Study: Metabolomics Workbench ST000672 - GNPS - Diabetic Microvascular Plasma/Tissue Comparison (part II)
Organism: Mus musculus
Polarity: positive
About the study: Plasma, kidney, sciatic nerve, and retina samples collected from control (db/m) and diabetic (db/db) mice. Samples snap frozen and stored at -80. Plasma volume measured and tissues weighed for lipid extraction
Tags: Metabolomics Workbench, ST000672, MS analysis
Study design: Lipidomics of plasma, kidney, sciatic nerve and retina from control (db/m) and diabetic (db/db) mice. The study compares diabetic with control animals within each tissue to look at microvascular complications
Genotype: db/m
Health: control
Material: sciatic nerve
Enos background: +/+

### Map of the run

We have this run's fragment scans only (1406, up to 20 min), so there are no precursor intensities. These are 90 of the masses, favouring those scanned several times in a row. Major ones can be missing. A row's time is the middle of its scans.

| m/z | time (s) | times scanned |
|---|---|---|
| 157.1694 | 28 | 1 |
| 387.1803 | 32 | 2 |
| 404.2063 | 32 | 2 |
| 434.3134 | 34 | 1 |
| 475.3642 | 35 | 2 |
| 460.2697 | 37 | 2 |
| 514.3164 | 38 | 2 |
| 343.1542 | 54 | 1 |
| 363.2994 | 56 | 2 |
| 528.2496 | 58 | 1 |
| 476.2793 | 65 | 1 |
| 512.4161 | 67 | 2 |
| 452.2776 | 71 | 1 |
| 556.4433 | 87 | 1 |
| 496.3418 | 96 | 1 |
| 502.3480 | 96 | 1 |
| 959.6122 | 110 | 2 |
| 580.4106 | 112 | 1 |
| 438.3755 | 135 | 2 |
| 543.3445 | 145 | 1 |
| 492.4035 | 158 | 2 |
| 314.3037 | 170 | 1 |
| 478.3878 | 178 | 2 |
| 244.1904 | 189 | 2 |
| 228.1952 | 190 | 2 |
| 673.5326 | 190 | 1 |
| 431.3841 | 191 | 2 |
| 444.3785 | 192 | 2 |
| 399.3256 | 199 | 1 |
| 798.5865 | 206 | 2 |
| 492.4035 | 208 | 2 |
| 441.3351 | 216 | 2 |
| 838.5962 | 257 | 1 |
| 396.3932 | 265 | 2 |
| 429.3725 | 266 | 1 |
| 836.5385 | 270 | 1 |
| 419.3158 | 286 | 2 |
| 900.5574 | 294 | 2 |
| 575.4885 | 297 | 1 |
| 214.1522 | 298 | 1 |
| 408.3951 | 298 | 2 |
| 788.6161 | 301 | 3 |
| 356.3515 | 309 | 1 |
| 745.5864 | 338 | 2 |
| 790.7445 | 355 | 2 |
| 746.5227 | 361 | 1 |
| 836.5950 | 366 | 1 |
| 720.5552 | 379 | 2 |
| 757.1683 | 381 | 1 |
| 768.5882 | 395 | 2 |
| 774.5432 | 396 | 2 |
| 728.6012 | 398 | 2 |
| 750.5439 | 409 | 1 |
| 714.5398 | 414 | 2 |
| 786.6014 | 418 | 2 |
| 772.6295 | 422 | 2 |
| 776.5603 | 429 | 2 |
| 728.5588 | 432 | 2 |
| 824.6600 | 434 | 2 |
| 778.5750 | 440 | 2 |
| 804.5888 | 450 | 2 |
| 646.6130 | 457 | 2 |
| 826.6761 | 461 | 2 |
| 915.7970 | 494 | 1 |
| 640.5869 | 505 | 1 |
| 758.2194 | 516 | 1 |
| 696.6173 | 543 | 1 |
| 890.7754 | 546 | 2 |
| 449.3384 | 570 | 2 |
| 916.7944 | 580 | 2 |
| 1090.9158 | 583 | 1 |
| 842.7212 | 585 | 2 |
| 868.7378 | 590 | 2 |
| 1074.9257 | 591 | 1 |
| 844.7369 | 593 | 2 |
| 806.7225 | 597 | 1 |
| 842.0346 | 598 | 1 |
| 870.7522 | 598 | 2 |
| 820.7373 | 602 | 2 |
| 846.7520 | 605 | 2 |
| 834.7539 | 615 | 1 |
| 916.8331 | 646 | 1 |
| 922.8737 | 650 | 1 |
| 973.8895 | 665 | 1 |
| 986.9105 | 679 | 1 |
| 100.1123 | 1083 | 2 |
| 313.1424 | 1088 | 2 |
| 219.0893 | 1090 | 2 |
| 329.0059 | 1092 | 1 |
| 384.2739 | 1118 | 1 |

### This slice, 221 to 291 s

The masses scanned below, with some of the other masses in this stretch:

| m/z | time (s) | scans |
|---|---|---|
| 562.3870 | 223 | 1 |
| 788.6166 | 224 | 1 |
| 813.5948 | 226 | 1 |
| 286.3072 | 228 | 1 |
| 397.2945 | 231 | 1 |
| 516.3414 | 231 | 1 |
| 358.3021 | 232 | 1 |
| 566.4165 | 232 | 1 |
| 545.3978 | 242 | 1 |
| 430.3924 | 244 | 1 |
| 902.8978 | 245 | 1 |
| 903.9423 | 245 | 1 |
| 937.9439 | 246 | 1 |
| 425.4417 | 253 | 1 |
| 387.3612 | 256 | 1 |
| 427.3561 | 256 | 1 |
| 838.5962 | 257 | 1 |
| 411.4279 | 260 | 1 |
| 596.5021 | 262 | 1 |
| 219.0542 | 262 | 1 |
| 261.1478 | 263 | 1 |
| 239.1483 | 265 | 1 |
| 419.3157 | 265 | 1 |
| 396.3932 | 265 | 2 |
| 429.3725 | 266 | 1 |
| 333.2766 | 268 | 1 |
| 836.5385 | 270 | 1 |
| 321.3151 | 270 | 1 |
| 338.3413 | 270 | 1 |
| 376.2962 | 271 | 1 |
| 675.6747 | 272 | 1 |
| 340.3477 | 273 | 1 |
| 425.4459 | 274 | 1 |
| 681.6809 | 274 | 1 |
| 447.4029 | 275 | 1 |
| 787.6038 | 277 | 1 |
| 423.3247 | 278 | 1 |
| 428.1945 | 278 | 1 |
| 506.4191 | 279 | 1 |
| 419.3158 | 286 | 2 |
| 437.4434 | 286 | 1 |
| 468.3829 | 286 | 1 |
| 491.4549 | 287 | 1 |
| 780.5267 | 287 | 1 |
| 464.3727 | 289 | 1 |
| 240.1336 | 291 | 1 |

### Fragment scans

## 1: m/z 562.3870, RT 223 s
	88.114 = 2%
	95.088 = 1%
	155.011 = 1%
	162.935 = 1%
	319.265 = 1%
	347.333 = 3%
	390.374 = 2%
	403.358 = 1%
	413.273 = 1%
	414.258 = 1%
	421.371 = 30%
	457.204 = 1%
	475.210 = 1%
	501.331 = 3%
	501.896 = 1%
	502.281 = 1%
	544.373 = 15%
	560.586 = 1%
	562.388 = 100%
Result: lysophosphatidylethanolamine; LPE 24:2; C29H56NO7P; [M+H]+.
Fragment ions:
562.388 = precursor
501.331 = C27H50O6P+ (loss of C2H7NO)
421.371 = C27H49O3+
390.374 = C26H48NO+
347.333 = C24H43O+
155.011 = C3H8O5P+

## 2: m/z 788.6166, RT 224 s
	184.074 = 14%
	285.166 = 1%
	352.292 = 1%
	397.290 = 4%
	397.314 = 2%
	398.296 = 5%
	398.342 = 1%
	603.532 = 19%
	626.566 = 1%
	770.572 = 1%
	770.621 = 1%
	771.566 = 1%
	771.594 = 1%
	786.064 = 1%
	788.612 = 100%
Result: Level 3: PC 36:1 | C44H86NO8P | [M+H]+.
Fragment ions:
788.612 = precursor
626.566 = C38H77NO3P+
603.532 = C39H71O4+
397.290 = C30H37+
184.074 = C5H15NO4P+

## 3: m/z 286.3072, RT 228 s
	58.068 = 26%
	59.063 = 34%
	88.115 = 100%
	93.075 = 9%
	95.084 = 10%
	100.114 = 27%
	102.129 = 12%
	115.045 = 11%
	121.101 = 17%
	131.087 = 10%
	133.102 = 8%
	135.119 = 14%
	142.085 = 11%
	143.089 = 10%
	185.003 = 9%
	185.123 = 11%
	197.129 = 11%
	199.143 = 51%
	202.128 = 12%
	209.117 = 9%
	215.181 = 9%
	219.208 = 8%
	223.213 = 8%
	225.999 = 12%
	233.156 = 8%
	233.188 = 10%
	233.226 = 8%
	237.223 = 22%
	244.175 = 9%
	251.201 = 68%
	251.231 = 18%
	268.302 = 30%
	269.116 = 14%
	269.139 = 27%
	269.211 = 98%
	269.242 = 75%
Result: Unknown.

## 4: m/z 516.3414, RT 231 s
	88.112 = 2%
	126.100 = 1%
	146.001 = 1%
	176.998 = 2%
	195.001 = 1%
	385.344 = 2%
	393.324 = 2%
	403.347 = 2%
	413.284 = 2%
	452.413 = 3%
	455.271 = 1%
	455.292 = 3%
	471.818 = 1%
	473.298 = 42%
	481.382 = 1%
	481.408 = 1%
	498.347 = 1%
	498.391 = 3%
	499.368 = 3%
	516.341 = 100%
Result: Probably LPE O-20:1, C25H52NO6P, as [M+Na]+. Another ion of the same compound would help confirm this.
Fragment ions:
516.341 = precursor
473.298 = C23H47NaO6P+ (loss of C2H5N)
455.292 = C23H45NaO5P+ (loss of C2H7NO)
88.112 = C5H14N+

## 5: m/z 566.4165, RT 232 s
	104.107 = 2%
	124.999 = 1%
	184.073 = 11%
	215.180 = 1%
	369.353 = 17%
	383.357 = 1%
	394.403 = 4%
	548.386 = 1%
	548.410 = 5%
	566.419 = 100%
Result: lysophosphatidylcholine; LPC 21:0; C29H60NO7P; [M+H]+.
Fragment ions:
566.419 = precursor
548.410 = C29H59NO6P+ (loss of H2O)
394.403 = C26H52NO+
369.353 = C27H45+
184.073 = C5H15NO4P+
104.107 = C5H14NO+

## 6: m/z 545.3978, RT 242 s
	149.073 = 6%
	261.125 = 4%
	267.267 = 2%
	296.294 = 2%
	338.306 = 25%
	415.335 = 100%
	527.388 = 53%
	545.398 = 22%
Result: Likely formula C29H56N2O5S ([M+H]+, ion C29H57N2O5S+). Likely class: Fatty Acyls.
Fragment ions:
545.398 = precursor
527.388 = C29H55N2O4S+ (loss of H2O)
338.306 = C21H40NO2+
Ranked candidates for C29H56N2O5S [M+H]+:
CCCCCCCCCCCCCCCCCC(=O)SCCNC(=O)CCNC(=O)C(O)C(C)(C)CO (in silico): 17%
something else: 83%

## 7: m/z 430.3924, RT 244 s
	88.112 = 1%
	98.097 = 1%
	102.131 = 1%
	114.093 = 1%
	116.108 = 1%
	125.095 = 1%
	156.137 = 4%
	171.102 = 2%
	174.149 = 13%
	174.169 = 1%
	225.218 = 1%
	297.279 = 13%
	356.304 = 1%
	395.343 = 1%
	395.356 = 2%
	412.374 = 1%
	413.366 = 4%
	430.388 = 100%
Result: Likely formula C25H51NO4 ([M+H]+, ion C25H52NO4+). Likely class: Fatty Acyls.
Fragment ions:
430.388 = precursor
413.366 = C25H49O4+ (loss of NH3)
297.279 = C19H37O2+
174.149 = C9H20NO2+
171.102 = C9H15O3+
125.095 = C8H13O+
116.108 = C6H14NO+
114.093 = C6H12NO+
98.097 = C6H12N+
88.112 = C5H14N+
Ranked candidates for C25H51NO4 [M+H]+:
CCCCCCCCCCCCCCCC(=O)OC(C)CN(CC(C)O)CC(C)O (in silico): 17%
something else: 83%

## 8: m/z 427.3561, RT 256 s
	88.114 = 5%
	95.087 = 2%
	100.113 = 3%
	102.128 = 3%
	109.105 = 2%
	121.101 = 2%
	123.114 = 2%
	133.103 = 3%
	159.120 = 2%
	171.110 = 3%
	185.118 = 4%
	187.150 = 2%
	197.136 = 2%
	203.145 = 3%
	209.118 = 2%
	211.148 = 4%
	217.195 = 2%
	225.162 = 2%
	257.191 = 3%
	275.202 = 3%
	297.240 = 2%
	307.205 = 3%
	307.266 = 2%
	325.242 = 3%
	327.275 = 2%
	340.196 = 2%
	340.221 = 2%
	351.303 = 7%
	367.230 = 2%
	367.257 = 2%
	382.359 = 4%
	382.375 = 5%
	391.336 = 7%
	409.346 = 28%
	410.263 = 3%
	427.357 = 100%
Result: Composition C29H47O2+; not identified further.
Fragment ions:
427.357 = precursor
409.346 = C29H45O+ (loss of H2O)
391.336 = C29H43+ (loss of 2 H2O)
382.359 = C28H46+•
307.266 = C20H35O2+
275.202 = C18H27O2+
257.191 = C18H25O+
217.195 = C16H25+
211.148 = C16H19+
133.103 = C10H13+
121.101 = C9H13+
Ranked candidates for C29H46O2 [M+H]+:
CC(C)=CCCC(C)C1CCC2C3CC=C4C(C)(C)C(O)CCC4(C)C3CC(=O)C12C: 8%
CC(C)=C(C)CCC(C)C1CCC2C3CC(C)=C4CC(O)CCC4(C)C3CC(=O)C12C: 6%
something else: 86%

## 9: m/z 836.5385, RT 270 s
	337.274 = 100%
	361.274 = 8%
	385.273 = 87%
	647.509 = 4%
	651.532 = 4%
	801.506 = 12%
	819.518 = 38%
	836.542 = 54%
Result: Likely formula C46H75O10P ([M+NH4]+, ion C46H79NO10P+). Likely class: Glycerophospholipids.
Fragment ions:
836.542 = precursor
819.518 = C46H76O10P+ (loss of NH3)
801.506 = C46H74O9P+ (loss of H2O + NH3)
361.274 = C23H37O3+
337.274 = C21H37O3+

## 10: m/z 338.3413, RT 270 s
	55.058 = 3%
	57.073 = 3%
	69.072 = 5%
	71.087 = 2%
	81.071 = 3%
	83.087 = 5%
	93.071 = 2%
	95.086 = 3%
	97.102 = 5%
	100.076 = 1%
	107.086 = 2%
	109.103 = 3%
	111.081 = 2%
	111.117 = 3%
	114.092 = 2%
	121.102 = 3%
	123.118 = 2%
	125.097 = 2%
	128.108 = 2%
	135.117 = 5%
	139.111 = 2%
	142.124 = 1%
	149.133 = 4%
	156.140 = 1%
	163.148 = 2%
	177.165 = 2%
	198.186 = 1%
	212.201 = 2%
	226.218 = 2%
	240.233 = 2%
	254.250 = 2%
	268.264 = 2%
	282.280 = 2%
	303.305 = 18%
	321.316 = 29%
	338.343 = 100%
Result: Composition C22H44NO+; not identified further. Likely class: Fatty Acyls.
Fragment ions:
338.343 = precursor
321.316 = C22H41O+ (loss of NH3)
303.305 = C22H39+ (loss of H2O + NH3)
282.280 = C18H36NO+ (loss of C4H8)
268.264 = C17H34NO+ (loss of C5H10)
254.250 = C16H32NO+ (loss of C6H12)
240.233 = C15H30NO+ (loss of C7H14)
226.218 = C14H28NO+
212.201 = C13H26NO+
198.186 = C12H24NO+
177.165 = C13H21+
163.148 = C12H19+
149.133 = C11H17+
139.111 = C9H15O+
135.117 = C10H15+
125.097 = C8H13O+
121.102 = C9H13+
114.092 = C6H12NO+
111.117 = C8H15+
111.081 = C7H11O+
107.086 = C8H11+
100.076 = C5H10NO+
97.102 = C7H13+
95.086 = C7H11+
93.071 = C7H9+

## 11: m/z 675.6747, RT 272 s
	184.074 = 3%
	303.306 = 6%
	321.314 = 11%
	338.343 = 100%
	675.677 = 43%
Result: Composition C44H87N2O2+; not identified further. Likely class: Fatty Acyls.
Fragment ions:
675.677 = precursor
338.343 = C22H44NO+
321.314 = C22H41O+
303.306 = C22H39+

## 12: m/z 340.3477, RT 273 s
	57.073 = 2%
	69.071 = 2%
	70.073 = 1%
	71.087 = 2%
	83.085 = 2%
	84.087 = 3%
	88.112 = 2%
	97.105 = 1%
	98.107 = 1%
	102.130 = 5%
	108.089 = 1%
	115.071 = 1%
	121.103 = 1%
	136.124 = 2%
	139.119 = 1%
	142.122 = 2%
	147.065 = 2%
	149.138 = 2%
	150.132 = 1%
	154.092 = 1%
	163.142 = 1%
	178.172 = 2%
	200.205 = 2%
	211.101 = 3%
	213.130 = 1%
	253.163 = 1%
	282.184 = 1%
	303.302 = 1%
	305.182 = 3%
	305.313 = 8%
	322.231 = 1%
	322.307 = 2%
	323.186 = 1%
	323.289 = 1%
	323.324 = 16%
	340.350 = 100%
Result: Precursor loses NH3 to 323.324, H2O + NH3 to 305.313. By mass alone: 88.112 C5H14N+, 83.085 C6H11+, 69.071 C5H9+.

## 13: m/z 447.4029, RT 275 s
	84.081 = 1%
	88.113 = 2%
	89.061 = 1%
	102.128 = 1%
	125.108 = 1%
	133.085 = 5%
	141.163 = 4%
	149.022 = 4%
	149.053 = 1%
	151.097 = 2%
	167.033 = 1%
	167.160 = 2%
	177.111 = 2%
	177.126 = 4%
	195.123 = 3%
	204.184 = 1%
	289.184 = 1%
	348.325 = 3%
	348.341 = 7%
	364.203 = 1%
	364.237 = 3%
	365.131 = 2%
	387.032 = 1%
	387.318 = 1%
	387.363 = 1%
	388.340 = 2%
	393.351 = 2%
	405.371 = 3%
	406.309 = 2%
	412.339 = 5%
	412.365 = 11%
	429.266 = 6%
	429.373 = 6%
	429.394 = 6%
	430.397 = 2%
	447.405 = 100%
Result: Precursor loses H2O to 429.394. By mass alone: 141.163 C10H21+, 125.108 C7H13N2+, 102.128 C6H16N+, 89.061 C4H9O2+, 88.113 C5H14N+, 84.081 C5H10N+.

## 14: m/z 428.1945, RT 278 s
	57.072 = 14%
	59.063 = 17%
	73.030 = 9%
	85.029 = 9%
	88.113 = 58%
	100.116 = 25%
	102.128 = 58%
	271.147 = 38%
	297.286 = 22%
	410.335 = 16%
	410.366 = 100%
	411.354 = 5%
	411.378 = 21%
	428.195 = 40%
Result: By mass alone: 102.128 C6H16N+, 88.113 C5H14N+, 85.029 C4H5O2+.

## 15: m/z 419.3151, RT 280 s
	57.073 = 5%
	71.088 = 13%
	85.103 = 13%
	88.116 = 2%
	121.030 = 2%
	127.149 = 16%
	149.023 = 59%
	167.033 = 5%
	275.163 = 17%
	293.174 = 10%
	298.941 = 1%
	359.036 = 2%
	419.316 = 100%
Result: Composition C26H43O4+; not identified further. Likely class: Benzene and substituted derivatives.
Fragment ions:
419.316 = precursor
293.174 = C17H25O4+
275.163 = C17H23O3+
167.033 = C8H7O4+
149.023 = C8H5O3+
127.149 = C9H19+
121.030 = C7H5O2+

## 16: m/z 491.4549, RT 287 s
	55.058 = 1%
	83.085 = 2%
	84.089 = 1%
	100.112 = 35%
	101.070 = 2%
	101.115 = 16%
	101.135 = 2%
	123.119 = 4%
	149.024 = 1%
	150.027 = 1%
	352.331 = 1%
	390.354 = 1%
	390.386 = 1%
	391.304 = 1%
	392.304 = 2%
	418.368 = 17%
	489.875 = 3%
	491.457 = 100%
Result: By mass alone: 100.112 C6H14N+, 83.085 C6H11+.

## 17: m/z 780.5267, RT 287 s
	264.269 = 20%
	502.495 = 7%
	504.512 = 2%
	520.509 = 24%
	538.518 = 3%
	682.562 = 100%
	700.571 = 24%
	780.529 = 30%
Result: Likely formula C40H77NO11S ([M+H]+, ion C40H78NO11S+). Likely class: Sphingolipids.
Fragment ions:
780.529 = precursor
700.571 = C40H78NO8+ (loss of SO3)
682.562 = C40H76NO7+ (loss of H2O4S)
520.509 = C34H66NO2+
264.269 = C18H34N+

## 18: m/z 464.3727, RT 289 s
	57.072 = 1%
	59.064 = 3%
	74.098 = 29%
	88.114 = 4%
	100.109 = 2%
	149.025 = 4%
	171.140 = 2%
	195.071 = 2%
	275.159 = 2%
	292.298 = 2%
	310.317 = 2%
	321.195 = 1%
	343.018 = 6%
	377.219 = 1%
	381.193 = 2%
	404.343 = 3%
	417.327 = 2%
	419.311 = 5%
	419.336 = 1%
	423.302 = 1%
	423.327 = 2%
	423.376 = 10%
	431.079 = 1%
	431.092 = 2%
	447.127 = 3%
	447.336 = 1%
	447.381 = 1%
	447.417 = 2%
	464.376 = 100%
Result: Best ion formula, uncertain: C28H50NO4+. A better scan would help confirm this.

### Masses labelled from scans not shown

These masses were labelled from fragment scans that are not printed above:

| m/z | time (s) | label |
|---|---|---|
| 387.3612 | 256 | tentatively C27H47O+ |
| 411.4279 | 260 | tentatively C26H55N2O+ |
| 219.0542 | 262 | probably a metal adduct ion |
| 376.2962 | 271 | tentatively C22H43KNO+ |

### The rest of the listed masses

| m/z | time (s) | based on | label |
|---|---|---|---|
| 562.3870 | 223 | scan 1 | LPE 24:2, C29H56NO7P [M+H]+ |
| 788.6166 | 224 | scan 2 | PC 36:1, C44H86NO8P [M+H]+ |
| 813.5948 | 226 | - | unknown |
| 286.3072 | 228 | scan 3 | unknown |
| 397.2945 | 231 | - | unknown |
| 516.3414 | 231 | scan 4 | likely LPE O-20:1, C25H52NO6P [M+Na]+ |
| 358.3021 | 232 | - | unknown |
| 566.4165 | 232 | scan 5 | LPC 21:0, C29H60NO7P [M+H]+ |
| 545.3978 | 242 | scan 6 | probably C29H56N2O5S [M+H]+ |
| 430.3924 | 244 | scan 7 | probably C25H51NO4 [M+H]+ |
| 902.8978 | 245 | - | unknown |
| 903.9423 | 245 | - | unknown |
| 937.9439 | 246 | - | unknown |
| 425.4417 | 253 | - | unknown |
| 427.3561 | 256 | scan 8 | C29H47O2+ |
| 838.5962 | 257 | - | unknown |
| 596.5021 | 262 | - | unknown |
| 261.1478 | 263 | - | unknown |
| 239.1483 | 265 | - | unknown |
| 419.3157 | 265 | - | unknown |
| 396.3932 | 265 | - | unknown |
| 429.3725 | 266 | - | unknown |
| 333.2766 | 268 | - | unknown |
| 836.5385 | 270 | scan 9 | probably C46H75O10P [M+NH4]+ |
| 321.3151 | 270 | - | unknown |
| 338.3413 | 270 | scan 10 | C22H44NO+ |
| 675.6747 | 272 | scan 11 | C44H87N2O2+ |
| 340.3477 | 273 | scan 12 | unknown |
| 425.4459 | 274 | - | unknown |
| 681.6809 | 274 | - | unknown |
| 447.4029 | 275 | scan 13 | unknown |
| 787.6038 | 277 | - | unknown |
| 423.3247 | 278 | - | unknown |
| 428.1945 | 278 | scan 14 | unknown |
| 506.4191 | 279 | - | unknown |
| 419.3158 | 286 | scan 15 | C26H43O4+ |
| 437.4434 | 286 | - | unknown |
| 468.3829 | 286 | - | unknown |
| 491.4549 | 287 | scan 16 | unknown |
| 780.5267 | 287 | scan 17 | probably C40H77NO11S [M+H]+ |
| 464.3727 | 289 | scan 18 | tentatively C28H50NO4+ |
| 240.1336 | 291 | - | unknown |